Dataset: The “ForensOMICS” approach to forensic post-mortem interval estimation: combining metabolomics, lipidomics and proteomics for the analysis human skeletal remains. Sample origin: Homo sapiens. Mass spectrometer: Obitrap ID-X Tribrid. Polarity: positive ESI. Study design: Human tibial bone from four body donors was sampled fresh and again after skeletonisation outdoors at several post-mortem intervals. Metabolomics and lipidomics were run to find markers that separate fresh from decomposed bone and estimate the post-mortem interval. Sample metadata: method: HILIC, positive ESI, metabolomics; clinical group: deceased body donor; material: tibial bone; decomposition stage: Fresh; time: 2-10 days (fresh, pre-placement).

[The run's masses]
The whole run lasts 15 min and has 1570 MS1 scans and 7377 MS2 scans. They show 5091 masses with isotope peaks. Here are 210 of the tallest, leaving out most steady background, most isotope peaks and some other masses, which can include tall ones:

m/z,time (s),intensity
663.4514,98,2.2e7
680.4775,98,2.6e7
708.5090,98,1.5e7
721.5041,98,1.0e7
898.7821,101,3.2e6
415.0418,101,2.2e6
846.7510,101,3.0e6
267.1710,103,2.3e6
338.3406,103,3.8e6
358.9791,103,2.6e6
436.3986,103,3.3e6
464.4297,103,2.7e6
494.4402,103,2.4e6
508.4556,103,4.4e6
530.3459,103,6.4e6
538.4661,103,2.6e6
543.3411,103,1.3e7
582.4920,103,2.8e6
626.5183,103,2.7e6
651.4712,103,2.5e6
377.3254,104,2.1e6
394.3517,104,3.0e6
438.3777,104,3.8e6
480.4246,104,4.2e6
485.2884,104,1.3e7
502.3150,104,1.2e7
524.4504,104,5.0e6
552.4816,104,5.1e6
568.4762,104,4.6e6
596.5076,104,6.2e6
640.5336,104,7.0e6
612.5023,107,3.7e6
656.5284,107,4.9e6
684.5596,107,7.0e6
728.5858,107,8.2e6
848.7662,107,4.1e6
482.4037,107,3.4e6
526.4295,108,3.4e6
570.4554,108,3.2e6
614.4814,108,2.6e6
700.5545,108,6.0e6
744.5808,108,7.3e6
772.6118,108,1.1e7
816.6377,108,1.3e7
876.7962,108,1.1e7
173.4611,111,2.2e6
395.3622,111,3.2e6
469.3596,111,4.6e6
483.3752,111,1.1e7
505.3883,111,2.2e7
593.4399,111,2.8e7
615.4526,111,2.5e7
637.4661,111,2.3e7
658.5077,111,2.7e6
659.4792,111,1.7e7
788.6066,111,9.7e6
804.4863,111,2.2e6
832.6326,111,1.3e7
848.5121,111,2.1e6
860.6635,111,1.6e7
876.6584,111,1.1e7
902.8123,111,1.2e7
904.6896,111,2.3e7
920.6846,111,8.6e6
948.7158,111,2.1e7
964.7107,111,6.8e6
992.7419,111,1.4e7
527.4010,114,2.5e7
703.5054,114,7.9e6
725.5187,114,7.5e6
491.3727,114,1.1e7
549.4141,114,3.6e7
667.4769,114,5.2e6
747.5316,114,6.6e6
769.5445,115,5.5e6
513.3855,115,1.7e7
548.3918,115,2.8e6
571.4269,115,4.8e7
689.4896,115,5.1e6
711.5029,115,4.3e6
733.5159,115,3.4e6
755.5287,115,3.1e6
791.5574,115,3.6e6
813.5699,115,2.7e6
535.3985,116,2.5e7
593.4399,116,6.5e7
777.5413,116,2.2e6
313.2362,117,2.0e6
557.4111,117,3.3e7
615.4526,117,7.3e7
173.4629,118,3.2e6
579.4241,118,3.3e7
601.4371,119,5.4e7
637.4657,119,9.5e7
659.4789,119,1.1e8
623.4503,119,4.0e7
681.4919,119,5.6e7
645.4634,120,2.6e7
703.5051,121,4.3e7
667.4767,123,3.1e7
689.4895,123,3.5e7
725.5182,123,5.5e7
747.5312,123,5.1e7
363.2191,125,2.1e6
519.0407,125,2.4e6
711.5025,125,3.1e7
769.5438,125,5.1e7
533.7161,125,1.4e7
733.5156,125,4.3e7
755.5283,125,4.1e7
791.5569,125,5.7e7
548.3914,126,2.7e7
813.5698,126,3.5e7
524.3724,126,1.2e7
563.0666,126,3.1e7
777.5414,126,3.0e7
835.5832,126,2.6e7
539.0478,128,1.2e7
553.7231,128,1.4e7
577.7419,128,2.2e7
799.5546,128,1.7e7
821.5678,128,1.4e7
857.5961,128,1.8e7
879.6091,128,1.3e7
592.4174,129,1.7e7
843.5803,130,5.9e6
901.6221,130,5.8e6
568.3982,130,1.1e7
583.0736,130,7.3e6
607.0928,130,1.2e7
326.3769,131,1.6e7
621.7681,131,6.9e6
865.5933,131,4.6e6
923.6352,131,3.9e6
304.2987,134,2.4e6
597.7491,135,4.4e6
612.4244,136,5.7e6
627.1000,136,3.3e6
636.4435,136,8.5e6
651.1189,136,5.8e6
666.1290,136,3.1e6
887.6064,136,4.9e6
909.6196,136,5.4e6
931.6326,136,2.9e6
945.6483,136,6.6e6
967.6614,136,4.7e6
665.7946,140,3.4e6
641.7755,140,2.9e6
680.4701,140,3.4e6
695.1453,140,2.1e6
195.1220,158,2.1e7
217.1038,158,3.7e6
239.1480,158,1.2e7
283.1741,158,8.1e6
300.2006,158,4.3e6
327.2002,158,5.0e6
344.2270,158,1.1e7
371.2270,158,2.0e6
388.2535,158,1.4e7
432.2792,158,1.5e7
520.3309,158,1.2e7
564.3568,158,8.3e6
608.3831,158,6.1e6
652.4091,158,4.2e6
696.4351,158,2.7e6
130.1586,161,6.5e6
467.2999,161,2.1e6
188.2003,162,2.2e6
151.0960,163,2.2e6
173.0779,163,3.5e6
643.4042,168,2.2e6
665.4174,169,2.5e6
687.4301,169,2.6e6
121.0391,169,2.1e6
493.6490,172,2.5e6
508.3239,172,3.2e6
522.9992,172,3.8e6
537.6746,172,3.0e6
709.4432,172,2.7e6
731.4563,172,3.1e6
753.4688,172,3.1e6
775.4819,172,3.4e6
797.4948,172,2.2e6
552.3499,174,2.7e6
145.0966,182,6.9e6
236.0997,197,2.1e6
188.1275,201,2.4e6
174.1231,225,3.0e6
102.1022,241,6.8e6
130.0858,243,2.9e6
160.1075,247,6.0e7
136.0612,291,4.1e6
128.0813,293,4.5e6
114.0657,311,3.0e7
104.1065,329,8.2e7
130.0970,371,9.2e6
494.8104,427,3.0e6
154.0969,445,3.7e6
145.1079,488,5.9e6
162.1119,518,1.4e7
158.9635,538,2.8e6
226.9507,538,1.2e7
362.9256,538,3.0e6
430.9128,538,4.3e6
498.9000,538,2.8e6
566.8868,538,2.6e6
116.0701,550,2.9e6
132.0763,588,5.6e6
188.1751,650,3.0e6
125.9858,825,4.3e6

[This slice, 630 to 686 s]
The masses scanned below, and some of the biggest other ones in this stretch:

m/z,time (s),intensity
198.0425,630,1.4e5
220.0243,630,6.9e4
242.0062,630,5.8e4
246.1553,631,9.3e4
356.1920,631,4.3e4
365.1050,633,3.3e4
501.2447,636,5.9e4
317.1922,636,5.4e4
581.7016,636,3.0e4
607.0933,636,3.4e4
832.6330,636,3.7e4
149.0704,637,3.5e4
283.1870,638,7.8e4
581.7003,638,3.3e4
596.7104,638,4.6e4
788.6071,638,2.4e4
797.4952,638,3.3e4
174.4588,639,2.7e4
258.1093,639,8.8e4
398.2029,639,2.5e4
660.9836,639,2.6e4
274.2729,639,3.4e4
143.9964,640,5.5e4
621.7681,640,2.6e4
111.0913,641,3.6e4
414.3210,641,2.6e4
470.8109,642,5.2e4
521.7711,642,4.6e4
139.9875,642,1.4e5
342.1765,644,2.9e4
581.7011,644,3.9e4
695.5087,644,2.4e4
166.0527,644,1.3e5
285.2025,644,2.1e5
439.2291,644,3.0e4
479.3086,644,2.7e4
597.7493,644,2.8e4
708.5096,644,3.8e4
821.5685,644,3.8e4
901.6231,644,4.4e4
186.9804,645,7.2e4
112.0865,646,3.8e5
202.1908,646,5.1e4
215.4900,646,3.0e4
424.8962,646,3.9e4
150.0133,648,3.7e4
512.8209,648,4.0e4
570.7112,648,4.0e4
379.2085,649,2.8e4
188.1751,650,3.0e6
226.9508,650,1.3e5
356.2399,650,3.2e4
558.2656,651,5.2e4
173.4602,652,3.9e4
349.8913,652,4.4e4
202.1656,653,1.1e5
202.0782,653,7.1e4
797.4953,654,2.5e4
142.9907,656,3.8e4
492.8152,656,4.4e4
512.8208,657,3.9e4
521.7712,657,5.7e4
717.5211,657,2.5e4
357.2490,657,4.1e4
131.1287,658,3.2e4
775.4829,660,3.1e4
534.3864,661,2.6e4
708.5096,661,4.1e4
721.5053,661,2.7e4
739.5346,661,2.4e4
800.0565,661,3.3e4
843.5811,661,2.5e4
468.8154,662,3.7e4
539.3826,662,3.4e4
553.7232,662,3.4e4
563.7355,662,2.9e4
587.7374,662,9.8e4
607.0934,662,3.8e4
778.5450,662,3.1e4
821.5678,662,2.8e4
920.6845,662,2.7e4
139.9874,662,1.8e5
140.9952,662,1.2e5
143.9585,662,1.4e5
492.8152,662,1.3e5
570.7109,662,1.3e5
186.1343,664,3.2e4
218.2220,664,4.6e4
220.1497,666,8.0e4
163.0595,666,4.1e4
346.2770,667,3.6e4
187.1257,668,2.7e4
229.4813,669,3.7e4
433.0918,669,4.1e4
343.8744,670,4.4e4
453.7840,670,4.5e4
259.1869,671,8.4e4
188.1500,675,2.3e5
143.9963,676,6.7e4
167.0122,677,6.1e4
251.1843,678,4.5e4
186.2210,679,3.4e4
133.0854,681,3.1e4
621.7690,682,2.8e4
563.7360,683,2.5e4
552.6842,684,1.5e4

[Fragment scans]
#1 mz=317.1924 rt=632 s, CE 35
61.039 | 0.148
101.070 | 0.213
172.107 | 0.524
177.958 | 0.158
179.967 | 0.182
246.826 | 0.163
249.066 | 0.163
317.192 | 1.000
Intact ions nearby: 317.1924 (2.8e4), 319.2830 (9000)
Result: Likely formula C12H24N6O4 ([M+H]+, ion C12H25N6O4+). This scan alone may not settle the call. (p = 0.74).
Peak formulas, by exact mass:
101.070: C4H9N2O+
172.107: C7H14N3O2+
317.192: precursor

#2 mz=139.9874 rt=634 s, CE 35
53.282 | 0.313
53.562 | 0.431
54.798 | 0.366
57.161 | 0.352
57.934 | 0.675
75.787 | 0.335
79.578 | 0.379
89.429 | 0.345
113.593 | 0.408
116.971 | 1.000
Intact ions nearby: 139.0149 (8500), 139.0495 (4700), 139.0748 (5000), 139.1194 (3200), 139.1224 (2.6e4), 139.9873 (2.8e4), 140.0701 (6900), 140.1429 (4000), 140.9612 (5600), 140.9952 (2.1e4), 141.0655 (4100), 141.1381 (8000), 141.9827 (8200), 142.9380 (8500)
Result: Likely inorganic or metal-containing ion. This scan alone may not settle the call. (p = 0.78)

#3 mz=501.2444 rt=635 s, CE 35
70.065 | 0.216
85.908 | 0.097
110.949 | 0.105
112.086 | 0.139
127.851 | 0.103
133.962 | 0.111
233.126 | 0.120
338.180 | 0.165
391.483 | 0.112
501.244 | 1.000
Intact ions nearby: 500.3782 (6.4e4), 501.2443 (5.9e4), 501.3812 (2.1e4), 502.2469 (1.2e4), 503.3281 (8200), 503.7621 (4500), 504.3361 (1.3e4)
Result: The ion is C24H33N6O6+. This scan alone may not settle the call.

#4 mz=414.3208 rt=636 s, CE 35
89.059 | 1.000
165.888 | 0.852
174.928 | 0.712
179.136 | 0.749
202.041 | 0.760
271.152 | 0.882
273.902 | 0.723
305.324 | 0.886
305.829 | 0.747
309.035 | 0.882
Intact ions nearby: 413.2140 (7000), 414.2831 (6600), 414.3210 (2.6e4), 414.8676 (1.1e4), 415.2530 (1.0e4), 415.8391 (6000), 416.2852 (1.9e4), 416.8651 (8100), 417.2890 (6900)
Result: Ion formula probably C23H44NO5+. This scan alone may not settle the call. Some main peaks are unassigned, so the spectrum may be mixed.

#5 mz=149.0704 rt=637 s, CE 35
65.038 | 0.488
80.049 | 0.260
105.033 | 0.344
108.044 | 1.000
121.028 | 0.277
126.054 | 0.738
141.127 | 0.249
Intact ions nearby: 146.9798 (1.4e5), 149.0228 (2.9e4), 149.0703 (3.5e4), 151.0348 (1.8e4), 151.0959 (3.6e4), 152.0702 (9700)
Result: Ion formula probably C8H9N2O+. (p = 0.84).
Peak formulas, by exact mass:
65.038: C5H5+
80.049: C5H6N+
105.033: C7H5O+
108.044: C6H6NO+

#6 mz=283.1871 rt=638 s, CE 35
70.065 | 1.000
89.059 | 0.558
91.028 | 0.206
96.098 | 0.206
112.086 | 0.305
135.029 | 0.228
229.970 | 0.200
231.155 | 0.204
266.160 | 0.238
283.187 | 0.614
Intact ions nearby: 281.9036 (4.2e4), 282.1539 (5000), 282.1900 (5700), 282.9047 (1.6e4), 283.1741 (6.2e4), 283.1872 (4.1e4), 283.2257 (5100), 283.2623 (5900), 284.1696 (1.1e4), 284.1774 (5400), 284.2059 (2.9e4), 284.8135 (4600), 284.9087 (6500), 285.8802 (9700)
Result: Likely formula C12H22N6O2 ([M+H]+, ion C12H23N6O2+). (p = 0.79) Likely class: Carboxylic acids and derivatives. This scan alone may not settle the call. The spectrum may be mixed.
Peak formulas, by exact mass:
70.065: C4H8N+
91.028: C5H3N2+
112.086: C5H10N3+
135.029: C5H3N4O+
231.155: C8H19N6O2+
266.160: C12H20N5O2+
283.187: precursor

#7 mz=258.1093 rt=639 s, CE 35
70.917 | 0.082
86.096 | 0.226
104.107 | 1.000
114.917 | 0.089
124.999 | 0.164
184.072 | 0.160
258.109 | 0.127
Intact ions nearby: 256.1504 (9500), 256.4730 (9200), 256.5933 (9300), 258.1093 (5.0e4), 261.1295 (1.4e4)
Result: Formula candidates: C8H21NO6P+ 0.63; C10H21KNO4+ 0.10. Assuming C8H21NO6P+: peaks explained: 184.072 C5H15NO4P+, 124.999 C2H6O4P+, 104.107 C5H14NO+, 86.096 C5H12N+. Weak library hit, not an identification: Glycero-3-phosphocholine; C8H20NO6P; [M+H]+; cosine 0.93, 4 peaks.

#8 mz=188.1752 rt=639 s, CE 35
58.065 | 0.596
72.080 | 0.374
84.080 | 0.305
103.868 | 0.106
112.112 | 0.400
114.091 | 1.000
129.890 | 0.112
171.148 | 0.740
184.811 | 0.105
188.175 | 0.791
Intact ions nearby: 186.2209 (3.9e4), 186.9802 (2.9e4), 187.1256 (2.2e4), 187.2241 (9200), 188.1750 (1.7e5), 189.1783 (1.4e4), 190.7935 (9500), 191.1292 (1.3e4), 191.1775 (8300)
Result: [M+H]+, C9H21N3O, CC(O)=NCCCCNCCCN, N8-Acetylspermidine [level 2]. Belongs to Organic acids and derivatives / Carboximidic acids and derivatives.
Peak formulas, by exact mass:
58.065: C3H8N+
72.080: C4H10N+
84.080: C5H10N+
112.112: C7H14N+
114.091: C6H12NO+ from *CCCCN=C(C)O
171.148: C9H19N2O+
188.175: precursor

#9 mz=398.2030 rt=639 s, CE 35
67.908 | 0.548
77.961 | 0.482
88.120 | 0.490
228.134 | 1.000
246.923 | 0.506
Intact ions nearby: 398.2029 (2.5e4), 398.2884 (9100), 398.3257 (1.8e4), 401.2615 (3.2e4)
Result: The ion is C17H28N5O6+. This scan alone may not settle the call. Some main peaks are unassigned, so the spectrum may be mixed. The spectrum may be mixed.

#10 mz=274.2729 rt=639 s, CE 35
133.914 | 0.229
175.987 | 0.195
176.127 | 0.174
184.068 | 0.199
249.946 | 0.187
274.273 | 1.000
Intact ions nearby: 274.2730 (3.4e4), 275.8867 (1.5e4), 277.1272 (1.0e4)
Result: Ion formula probably C16H36NO2+.

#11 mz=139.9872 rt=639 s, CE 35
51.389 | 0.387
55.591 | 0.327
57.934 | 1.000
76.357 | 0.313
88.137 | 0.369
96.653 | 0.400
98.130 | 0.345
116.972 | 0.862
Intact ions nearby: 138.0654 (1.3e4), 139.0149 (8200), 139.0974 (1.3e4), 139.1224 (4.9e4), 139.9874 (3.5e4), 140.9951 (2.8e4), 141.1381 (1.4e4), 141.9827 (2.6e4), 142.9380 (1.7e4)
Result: Likely inorganic or metal-containing ion. This scan alone may not settle the call. (p = 0.78)

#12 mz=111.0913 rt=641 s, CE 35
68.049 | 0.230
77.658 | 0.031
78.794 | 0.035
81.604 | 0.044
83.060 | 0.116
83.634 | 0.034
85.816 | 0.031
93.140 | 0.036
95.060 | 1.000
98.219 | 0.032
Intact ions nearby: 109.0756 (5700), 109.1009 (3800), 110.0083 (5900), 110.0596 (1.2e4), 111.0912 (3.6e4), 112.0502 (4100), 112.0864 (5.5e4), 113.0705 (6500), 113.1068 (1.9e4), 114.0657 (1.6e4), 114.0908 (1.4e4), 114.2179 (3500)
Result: The ion is C6H11N2+. (p = 1.00).
Peak formulas, by exact mass:
68.049: C4H6N+
83.060: C4H7N2+
95.060: C5H7N2+

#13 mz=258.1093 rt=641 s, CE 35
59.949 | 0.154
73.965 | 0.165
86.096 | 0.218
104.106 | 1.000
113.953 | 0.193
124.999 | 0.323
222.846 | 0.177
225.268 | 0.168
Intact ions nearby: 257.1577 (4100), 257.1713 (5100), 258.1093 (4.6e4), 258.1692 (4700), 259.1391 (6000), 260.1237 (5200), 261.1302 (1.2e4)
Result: The ion is C8H21NO6P+. (p = 0.99). Likely class: Glycerophospholipids.
Peak formulas, by exact mass:
86.096: C5H12N+
104.106: C5H14NO+
124.999: C2H6O4P+

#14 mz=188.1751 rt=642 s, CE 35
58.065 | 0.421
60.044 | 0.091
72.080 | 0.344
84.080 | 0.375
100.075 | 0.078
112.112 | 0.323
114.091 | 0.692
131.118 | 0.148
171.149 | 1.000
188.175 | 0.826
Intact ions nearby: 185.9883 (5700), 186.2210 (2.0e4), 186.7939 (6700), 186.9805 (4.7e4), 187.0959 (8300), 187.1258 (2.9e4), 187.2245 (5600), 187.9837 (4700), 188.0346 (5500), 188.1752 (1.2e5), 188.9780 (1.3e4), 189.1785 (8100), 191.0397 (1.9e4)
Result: Neutral formula C9H21N3O ([M+H]+); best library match N8-Acetylspermidine, SMILES CC(O)=NCCCCNCCCN. Belongs to Organic acids and derivatives / Carboximidic acids and derivatives.
Peak formulas, by exact mass:
58.065: C3H8N+
60.044: C2H6NO+
72.080: C4H10N+
84.080: C5H10N+
100.075: C5H10NO+ from *CCCN=C(C)O
112.112: C7H14N+
114.091: C6H12NO+ from *CCCCN=C(C)O
131.118: C6H15N2O+ from *NCCCCN=C(C)O
171.149: C9H19N2O+
188.175: precursor

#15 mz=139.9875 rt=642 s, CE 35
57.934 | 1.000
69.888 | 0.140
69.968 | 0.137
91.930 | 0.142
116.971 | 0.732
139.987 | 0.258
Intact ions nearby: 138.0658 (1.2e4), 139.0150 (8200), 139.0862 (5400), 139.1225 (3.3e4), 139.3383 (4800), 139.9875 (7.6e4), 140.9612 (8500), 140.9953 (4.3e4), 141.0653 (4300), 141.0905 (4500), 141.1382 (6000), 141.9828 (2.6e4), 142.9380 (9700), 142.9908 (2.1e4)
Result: Likely inorganic or metal-containing ion. (p = 0.65)

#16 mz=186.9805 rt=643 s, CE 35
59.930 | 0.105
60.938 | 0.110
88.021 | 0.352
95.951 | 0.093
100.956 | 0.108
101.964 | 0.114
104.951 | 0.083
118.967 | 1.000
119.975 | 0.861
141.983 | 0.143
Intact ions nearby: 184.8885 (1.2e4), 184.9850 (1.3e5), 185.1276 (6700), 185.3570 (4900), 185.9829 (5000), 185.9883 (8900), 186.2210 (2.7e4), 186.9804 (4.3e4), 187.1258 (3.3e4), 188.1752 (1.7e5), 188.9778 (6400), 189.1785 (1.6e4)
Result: Likely inorganic or metal-containing ion. (p = 0.80)

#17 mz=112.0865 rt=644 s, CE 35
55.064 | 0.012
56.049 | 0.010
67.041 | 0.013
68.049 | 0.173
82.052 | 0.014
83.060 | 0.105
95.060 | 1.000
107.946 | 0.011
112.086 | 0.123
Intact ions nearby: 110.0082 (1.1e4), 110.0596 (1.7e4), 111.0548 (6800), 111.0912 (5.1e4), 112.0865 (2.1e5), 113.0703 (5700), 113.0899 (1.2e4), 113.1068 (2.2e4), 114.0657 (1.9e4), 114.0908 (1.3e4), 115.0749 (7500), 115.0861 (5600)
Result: Neutral formula C5H9N3 ([M+H]+); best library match Histamine, SMILES NCCc1c[nH]cn1. Compound class: Organonitrogen compounds.
Peak formulas, by exact mass:
56.049: C3H6N+
68.049: C4H6N+
83.060: C4H7N2+
95.060: C5H7N2+
112.086: precursor

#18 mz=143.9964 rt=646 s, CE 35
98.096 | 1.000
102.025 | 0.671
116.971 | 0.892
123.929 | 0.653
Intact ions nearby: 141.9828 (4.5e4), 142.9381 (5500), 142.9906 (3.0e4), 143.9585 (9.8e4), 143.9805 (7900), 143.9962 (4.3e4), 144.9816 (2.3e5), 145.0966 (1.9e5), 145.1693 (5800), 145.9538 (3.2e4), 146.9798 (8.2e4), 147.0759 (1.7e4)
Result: Likely inorganic or metal-containing ion. This scan alone may not settle the call. (p = 0.78) The spectrum may be mixed.

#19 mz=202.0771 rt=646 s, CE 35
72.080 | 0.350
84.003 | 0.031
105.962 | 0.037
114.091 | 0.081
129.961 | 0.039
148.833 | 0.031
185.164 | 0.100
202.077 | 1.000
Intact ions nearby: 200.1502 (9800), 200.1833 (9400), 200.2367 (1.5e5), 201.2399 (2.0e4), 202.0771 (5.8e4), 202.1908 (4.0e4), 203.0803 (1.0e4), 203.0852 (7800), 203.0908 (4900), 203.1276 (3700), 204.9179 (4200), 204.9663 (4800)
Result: Unknown.

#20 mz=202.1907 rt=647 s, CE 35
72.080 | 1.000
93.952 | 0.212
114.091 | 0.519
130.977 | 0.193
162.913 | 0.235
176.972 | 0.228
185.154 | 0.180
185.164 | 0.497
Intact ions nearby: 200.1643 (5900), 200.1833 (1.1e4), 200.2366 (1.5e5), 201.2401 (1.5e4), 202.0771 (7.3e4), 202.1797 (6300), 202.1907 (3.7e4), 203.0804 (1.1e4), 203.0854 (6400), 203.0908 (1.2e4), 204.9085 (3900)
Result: Likely formula C10H23N3O ([M+H]+, ion C10H24N3O+). (p = 0.78) The spectrum may be mixed.
Peak formulas, by exact mass:
72.080: C4H10N+
114.091: C6H12NO+
185.164: C10H21N2O+
Ranked candidates for C10H23N3O [M+H]+:
43% N-[4-(4-aminobutylamino)butyl]acetamide, CC(=O)NCCCCNCCCCN
5% N-[(2S)-4-(4-aminobutylamino)butan-2-yl]acetamide, CC(=O)NC(C)CCNCCCCN
52% other

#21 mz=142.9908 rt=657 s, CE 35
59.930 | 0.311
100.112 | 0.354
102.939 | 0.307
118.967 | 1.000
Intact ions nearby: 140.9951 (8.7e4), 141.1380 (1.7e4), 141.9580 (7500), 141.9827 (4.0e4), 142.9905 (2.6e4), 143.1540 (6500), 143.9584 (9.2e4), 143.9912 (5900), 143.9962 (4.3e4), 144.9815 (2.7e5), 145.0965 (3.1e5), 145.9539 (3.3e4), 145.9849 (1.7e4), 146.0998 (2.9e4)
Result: Likely inorganic or metal-containing ion. (p = 0.65)

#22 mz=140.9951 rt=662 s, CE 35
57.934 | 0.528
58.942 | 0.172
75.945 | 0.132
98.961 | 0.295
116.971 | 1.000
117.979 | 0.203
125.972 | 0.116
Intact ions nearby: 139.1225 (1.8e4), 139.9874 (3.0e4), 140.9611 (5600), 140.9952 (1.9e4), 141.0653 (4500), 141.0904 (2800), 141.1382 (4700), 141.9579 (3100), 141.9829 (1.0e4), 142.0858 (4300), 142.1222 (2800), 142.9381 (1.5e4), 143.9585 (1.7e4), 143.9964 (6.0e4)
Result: Likely inorganic or metal-containing ion. (p = 0.80)

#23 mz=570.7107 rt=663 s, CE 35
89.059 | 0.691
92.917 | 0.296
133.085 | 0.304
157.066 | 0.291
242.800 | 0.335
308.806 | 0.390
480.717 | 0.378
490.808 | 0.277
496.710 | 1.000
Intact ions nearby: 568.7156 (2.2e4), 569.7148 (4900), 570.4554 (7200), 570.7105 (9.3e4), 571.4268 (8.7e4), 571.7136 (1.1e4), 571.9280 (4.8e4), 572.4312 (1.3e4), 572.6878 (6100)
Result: Likely inorganic or metal-containing ion. (p = 0.65)

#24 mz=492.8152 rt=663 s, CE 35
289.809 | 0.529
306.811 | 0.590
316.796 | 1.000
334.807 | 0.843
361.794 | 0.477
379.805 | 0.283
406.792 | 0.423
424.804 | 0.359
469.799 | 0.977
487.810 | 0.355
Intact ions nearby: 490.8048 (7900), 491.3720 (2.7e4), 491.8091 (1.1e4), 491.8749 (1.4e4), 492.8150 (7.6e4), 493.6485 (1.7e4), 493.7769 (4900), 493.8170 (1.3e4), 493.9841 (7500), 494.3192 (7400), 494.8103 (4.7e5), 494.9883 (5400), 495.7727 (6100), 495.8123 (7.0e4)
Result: Likely inorganic or metal-containing ion. (p = 0.80)

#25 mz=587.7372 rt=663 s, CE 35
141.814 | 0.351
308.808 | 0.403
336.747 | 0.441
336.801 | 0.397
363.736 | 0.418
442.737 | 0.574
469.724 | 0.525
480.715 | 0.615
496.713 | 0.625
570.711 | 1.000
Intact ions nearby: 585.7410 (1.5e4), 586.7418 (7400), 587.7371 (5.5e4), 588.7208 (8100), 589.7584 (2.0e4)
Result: Likely inorganic or metal-containing ion. (p = 0.80)

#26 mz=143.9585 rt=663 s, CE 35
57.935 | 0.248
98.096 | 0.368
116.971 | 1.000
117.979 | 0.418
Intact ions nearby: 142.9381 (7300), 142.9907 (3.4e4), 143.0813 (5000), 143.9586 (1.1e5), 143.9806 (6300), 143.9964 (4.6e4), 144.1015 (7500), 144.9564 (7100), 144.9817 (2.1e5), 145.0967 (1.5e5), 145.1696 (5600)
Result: Likely inorganic or metal-containing ion. (p = 0.80)

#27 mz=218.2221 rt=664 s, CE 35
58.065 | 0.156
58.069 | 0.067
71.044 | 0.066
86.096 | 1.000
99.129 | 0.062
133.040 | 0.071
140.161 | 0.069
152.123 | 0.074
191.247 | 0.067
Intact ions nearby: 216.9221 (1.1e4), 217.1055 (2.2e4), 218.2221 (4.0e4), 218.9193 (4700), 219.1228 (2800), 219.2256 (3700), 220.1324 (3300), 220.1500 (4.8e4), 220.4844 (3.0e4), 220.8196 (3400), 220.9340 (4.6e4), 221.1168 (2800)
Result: Likely formula C11H27N3O ([M+H]+, ion C11H28N3O+). (p = 0.84). Likely class: Organonitrogen compounds. This scan alone may not settle the call.
Peak formulas, by exact mass:
58.065: C3H8N+
86.096: C5H12N+

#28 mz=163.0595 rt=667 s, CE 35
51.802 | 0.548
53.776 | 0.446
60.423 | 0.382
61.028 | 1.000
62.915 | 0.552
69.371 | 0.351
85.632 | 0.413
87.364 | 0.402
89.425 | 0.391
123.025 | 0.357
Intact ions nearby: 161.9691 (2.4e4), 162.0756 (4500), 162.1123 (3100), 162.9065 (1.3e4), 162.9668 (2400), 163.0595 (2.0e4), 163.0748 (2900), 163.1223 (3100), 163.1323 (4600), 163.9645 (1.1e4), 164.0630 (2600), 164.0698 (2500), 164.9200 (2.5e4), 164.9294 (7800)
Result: The ion is C6H11O5+. Some main peaks are unassigned, so the spectrum may be mixed. The spectrum may be mixed.

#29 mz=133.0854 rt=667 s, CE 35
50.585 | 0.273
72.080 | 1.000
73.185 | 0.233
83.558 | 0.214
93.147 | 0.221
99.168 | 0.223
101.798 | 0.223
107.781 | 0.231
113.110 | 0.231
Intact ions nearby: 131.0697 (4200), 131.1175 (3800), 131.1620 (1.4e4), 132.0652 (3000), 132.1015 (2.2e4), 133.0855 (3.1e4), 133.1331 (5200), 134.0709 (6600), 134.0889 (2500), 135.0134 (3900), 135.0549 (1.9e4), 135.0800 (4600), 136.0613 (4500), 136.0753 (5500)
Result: The ion is C6H13O3+. This scan alone may not settle the call. Some main peaks are unassigned, so the spectrum may be mixed.

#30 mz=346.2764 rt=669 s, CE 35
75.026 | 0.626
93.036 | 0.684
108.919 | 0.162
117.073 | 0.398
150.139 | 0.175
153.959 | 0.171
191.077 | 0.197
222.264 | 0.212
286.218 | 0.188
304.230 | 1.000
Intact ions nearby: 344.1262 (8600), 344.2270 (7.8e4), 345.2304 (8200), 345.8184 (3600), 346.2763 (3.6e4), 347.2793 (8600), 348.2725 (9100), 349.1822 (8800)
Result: Neutral losses: C3H6 to 304.230. Formula candidates: C19H40NO2S+ 0.19.

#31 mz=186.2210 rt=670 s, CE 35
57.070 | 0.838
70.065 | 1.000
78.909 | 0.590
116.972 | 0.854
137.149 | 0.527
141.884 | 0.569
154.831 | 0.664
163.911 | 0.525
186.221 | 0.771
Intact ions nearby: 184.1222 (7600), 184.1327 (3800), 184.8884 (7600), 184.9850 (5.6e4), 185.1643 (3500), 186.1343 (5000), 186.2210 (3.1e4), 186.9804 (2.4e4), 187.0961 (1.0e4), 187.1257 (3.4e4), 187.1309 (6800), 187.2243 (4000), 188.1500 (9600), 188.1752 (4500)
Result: Ion formula probably C12H28N+. Some main peaks are unassigned, so the spectrum may be mixed.

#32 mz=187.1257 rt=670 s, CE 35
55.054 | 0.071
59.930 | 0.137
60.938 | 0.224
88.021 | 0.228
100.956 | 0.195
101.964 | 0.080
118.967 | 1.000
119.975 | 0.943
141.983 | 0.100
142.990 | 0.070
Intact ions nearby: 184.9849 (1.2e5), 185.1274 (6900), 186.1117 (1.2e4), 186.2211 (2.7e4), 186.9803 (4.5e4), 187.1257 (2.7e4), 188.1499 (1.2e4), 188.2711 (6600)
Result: The ion is C9H19N2S+. This scan alone may not settle the call. Some main peaks are unassigned, so the spectrum may be mixed. The spectrum may be mixed.

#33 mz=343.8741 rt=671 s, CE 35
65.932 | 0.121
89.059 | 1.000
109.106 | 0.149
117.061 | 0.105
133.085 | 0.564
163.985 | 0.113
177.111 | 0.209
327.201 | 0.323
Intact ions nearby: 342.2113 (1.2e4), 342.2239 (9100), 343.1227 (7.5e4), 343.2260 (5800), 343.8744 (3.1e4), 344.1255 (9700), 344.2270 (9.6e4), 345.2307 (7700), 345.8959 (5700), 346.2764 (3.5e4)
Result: Unassigned. The spectrum may be mixed.

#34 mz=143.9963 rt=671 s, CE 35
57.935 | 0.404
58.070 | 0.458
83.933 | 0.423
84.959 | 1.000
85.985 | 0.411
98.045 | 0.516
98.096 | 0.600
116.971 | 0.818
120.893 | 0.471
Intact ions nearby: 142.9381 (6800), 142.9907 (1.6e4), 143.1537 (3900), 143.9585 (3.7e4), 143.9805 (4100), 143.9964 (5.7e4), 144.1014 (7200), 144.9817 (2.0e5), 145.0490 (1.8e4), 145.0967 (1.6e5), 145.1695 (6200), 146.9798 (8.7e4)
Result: Likely inorganic or metal-containing ion. (p = 0.65)

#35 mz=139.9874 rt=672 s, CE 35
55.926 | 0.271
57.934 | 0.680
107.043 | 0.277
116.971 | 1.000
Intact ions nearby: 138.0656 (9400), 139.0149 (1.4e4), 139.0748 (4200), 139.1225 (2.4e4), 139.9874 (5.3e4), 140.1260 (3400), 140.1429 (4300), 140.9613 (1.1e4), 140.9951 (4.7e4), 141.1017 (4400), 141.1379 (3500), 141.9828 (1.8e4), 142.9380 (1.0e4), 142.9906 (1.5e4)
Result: Likely inorganic or metal-containing ion. (p = 0.65)

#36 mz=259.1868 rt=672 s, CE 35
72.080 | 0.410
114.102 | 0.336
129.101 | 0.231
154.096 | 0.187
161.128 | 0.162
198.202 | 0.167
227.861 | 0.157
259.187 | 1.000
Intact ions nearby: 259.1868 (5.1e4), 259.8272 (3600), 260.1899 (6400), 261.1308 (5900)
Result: Likely formula C10H22N6O2 ([M+H]+, ion C10H23N6O2+). (p = 0.92). Likely class: Carboxylic acids and derivatives. This scan alone may not settle the call.
Peak formulas, by exact mass:
72.080: C4H10N+
114.102: C5H12N3+
129.101: C6H13N2O+
154.096: C7H12N3O+
161.128: C7H17N2O2+
259.187: precursor

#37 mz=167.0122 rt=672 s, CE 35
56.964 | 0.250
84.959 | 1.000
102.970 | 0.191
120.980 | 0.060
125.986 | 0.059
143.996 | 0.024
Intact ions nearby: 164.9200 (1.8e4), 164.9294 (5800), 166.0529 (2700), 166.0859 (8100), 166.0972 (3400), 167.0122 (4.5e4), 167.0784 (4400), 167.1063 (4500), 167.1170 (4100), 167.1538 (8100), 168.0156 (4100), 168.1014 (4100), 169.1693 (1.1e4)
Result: Likely calcium adduct ion: CaC5H7N2O2+. (p = 0.75)

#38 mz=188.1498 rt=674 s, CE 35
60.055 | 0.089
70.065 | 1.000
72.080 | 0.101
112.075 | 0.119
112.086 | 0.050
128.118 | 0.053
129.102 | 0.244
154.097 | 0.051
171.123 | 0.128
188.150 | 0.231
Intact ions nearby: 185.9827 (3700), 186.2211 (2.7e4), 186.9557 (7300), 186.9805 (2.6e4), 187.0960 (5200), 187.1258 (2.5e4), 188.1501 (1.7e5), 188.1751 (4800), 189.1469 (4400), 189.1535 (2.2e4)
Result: Tentatively 2-amino-5-(diaminomethylideneamino)-N-methylpentanamide, CNC(=O)C(N)CCCN=C(N)N (C7H17N5O, [M+H]+). (p = 0.63). Likely class: Carboxylic acids and derivatives.
Peak formulas, by exact mass:
70.065: C4H8N+
72.080: C4H10N+
112.086: C5H10N3+
128.118: C6H14N3+
129.102: C6H13N2O+
171.123: C7H15N4O+
188.150: precursor
Ranked candidates for C7H17N5O [M+H]+:
63% 2-amino-5-(diaminomethylideneamino)-N-methylpentanamide, CNC(=O)C(N)CCCN=C(N)N
37% other

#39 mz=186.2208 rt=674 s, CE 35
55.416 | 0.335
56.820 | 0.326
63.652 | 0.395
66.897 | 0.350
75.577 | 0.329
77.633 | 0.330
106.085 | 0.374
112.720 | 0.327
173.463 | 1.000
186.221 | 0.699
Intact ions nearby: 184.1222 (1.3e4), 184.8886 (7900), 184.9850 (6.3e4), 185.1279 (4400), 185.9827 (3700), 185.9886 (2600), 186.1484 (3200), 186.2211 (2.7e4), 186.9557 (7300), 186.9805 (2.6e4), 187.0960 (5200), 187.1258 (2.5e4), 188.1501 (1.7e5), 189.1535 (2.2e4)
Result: Ion formula probably C12H28N+. This scan alone may not settle the call. Some main peaks are unassigned, so the spectrum may be mixed.

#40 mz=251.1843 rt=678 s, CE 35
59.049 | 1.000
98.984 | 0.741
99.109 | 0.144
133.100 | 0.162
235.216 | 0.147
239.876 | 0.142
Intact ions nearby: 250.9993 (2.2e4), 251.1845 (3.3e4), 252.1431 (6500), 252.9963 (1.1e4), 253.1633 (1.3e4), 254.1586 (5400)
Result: Ion formula probably C12H27O5+. This scan alone may not settle the call. Some main peaks are unassigned, so the spectrum may be mixed.

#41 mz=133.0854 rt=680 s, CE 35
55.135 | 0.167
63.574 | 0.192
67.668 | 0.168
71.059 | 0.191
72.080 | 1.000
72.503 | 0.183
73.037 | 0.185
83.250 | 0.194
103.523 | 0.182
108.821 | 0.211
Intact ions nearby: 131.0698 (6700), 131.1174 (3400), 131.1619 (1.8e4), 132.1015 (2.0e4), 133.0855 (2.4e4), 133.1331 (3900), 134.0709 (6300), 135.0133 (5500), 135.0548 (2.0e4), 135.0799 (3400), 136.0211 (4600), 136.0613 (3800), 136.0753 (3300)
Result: The ion is C6H13O3+. Some main peaks are unassigned, so the spectrum may be mixed.

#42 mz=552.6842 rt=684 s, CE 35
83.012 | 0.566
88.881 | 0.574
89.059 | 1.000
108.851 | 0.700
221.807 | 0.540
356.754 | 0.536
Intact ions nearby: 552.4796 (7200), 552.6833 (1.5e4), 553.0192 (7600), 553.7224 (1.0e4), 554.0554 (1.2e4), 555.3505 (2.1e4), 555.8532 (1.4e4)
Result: Likely inorganic or metal-containing ion. (p = 0.65) The spectrum may be mixed.

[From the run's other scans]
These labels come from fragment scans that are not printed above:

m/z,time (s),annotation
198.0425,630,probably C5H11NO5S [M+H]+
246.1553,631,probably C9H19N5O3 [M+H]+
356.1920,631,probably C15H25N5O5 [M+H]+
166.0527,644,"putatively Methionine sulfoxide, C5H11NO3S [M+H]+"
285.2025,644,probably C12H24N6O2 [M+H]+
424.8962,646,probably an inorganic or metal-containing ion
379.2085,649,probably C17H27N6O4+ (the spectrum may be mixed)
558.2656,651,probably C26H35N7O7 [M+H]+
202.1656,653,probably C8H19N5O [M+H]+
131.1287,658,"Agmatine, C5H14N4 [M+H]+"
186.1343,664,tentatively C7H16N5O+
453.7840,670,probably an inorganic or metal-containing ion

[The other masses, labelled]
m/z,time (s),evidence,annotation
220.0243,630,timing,probably [M+Na]+ of the molecule that gives 198.0425 (C5H11NO5S)
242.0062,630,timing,probably [M+2Na-H]+ of the molecule that gives 198.0425 (C5H11NO5S)
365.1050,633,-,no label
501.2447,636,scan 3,probably C24H33N6O6+
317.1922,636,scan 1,probably C12H24N6O4 [M+H]+
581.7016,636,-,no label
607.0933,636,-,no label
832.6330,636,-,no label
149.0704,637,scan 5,tentatively C8H9N2O+
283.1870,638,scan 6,probably C12H22N6O2 [M+H]+ (the spectrum may be mixed)
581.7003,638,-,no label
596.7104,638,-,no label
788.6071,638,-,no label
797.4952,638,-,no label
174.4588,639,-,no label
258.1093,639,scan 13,C8H21NO6P+
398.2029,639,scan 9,probably C17H28N5O6+ (the spectrum may be mixed)
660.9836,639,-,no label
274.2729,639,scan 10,tentatively C16H36NO2+
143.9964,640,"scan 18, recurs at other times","probably an inorganic or metal-containing ion (perhaps background, or a peak's tail)"
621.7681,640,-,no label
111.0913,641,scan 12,C6H11N2+
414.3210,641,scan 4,tentatively C23H44NO5+ (the spectrum may be mixed)
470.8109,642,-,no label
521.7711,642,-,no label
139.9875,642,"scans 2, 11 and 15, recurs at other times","probably an inorganic or metal-containing ion (perhaps background, or a peak's tail)"
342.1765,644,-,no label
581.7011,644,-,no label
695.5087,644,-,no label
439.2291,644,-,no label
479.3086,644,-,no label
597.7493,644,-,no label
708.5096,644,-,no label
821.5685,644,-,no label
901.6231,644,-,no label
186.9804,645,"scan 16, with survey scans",probably an isotope peak of 184.9849
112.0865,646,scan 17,"putatively Histamine, C5H9N3 [M+H]+"
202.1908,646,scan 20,probably C10H23N3O [M+H]+ (the spectrum may be mixed)
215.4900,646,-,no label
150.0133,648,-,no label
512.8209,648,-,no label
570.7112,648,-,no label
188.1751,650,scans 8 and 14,"putatively N8-Acetylspermidine, C9H21N3O [M+H]+"
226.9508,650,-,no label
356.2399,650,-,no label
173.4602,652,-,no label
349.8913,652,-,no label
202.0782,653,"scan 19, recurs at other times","no label (perhaps background, or a peak's tail)"
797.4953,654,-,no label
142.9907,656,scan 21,probably an inorganic or metal-containing ion
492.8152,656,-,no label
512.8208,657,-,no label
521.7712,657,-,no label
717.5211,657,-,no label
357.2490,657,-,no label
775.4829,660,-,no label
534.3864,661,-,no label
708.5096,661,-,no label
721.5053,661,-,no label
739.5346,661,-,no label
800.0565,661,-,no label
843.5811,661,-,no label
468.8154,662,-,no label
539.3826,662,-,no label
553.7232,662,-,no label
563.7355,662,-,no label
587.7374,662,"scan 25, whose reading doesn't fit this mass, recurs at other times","no label (perhaps background, or a peak's tail)"
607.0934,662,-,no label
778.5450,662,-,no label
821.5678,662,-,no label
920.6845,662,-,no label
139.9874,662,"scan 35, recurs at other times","probably an inorganic or metal-containing ion (perhaps background, or a peak's tail)"
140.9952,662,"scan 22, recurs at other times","probably an inorganic or metal-containing ion (perhaps background, or a peak's tail)"
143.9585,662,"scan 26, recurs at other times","probably an inorganic or metal-containing ion (perhaps background, or a peak's tail)"
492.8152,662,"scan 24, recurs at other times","probably an inorganic or metal-containing ion (perhaps background, or a peak's tail)"
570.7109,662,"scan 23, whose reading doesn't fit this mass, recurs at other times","no label (perhaps background, or a peak's tail)"
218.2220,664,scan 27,probably C11H27N3O [M+H]+
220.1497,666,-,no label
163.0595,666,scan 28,probably C6H11O5+ (the spectrum may be mixed)
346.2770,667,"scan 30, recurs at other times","no label (perhaps background, or a peak's tail)"
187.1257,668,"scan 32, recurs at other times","probably C9H19N2S+ (the spectrum may be mixed) (perhaps background, or a peak's tail)"
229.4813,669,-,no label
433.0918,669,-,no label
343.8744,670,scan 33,no label
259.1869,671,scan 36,probably C10H22N6O2 [M+H]+
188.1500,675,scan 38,"tentatively 2-amino-5-(diaminomethylideneamino)-N-methylpentanamide, C7H17N5O [M+H]+"
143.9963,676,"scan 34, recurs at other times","probably an inorganic or metal-containing ion (perhaps background, or a peak's tail)"
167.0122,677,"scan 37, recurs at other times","probably a calcium adduct ion (perhaps background, or a peak's tail)"
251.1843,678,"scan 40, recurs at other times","tentatively C12H27O5+ (the spectrum may be mixed) (perhaps background, or a peak's tail)"
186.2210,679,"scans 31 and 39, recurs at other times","tentatively C12H28N+ (the spectrum may be mixed) (perhaps background, or a peak's tail)"
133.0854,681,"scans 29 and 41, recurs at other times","probably C6H13O3+ (the spectrum may be mixed) (perhaps background, or a peak's tail)"
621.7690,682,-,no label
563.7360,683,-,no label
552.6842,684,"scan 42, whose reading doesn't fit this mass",no label

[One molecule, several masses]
- At 630 s, 3 masses probably come from one molecule, C5H11NO5S: 198.0425 [M+H]+, 220.0243 [M+Na]+ and 242.0062 [M+2Na-H]+.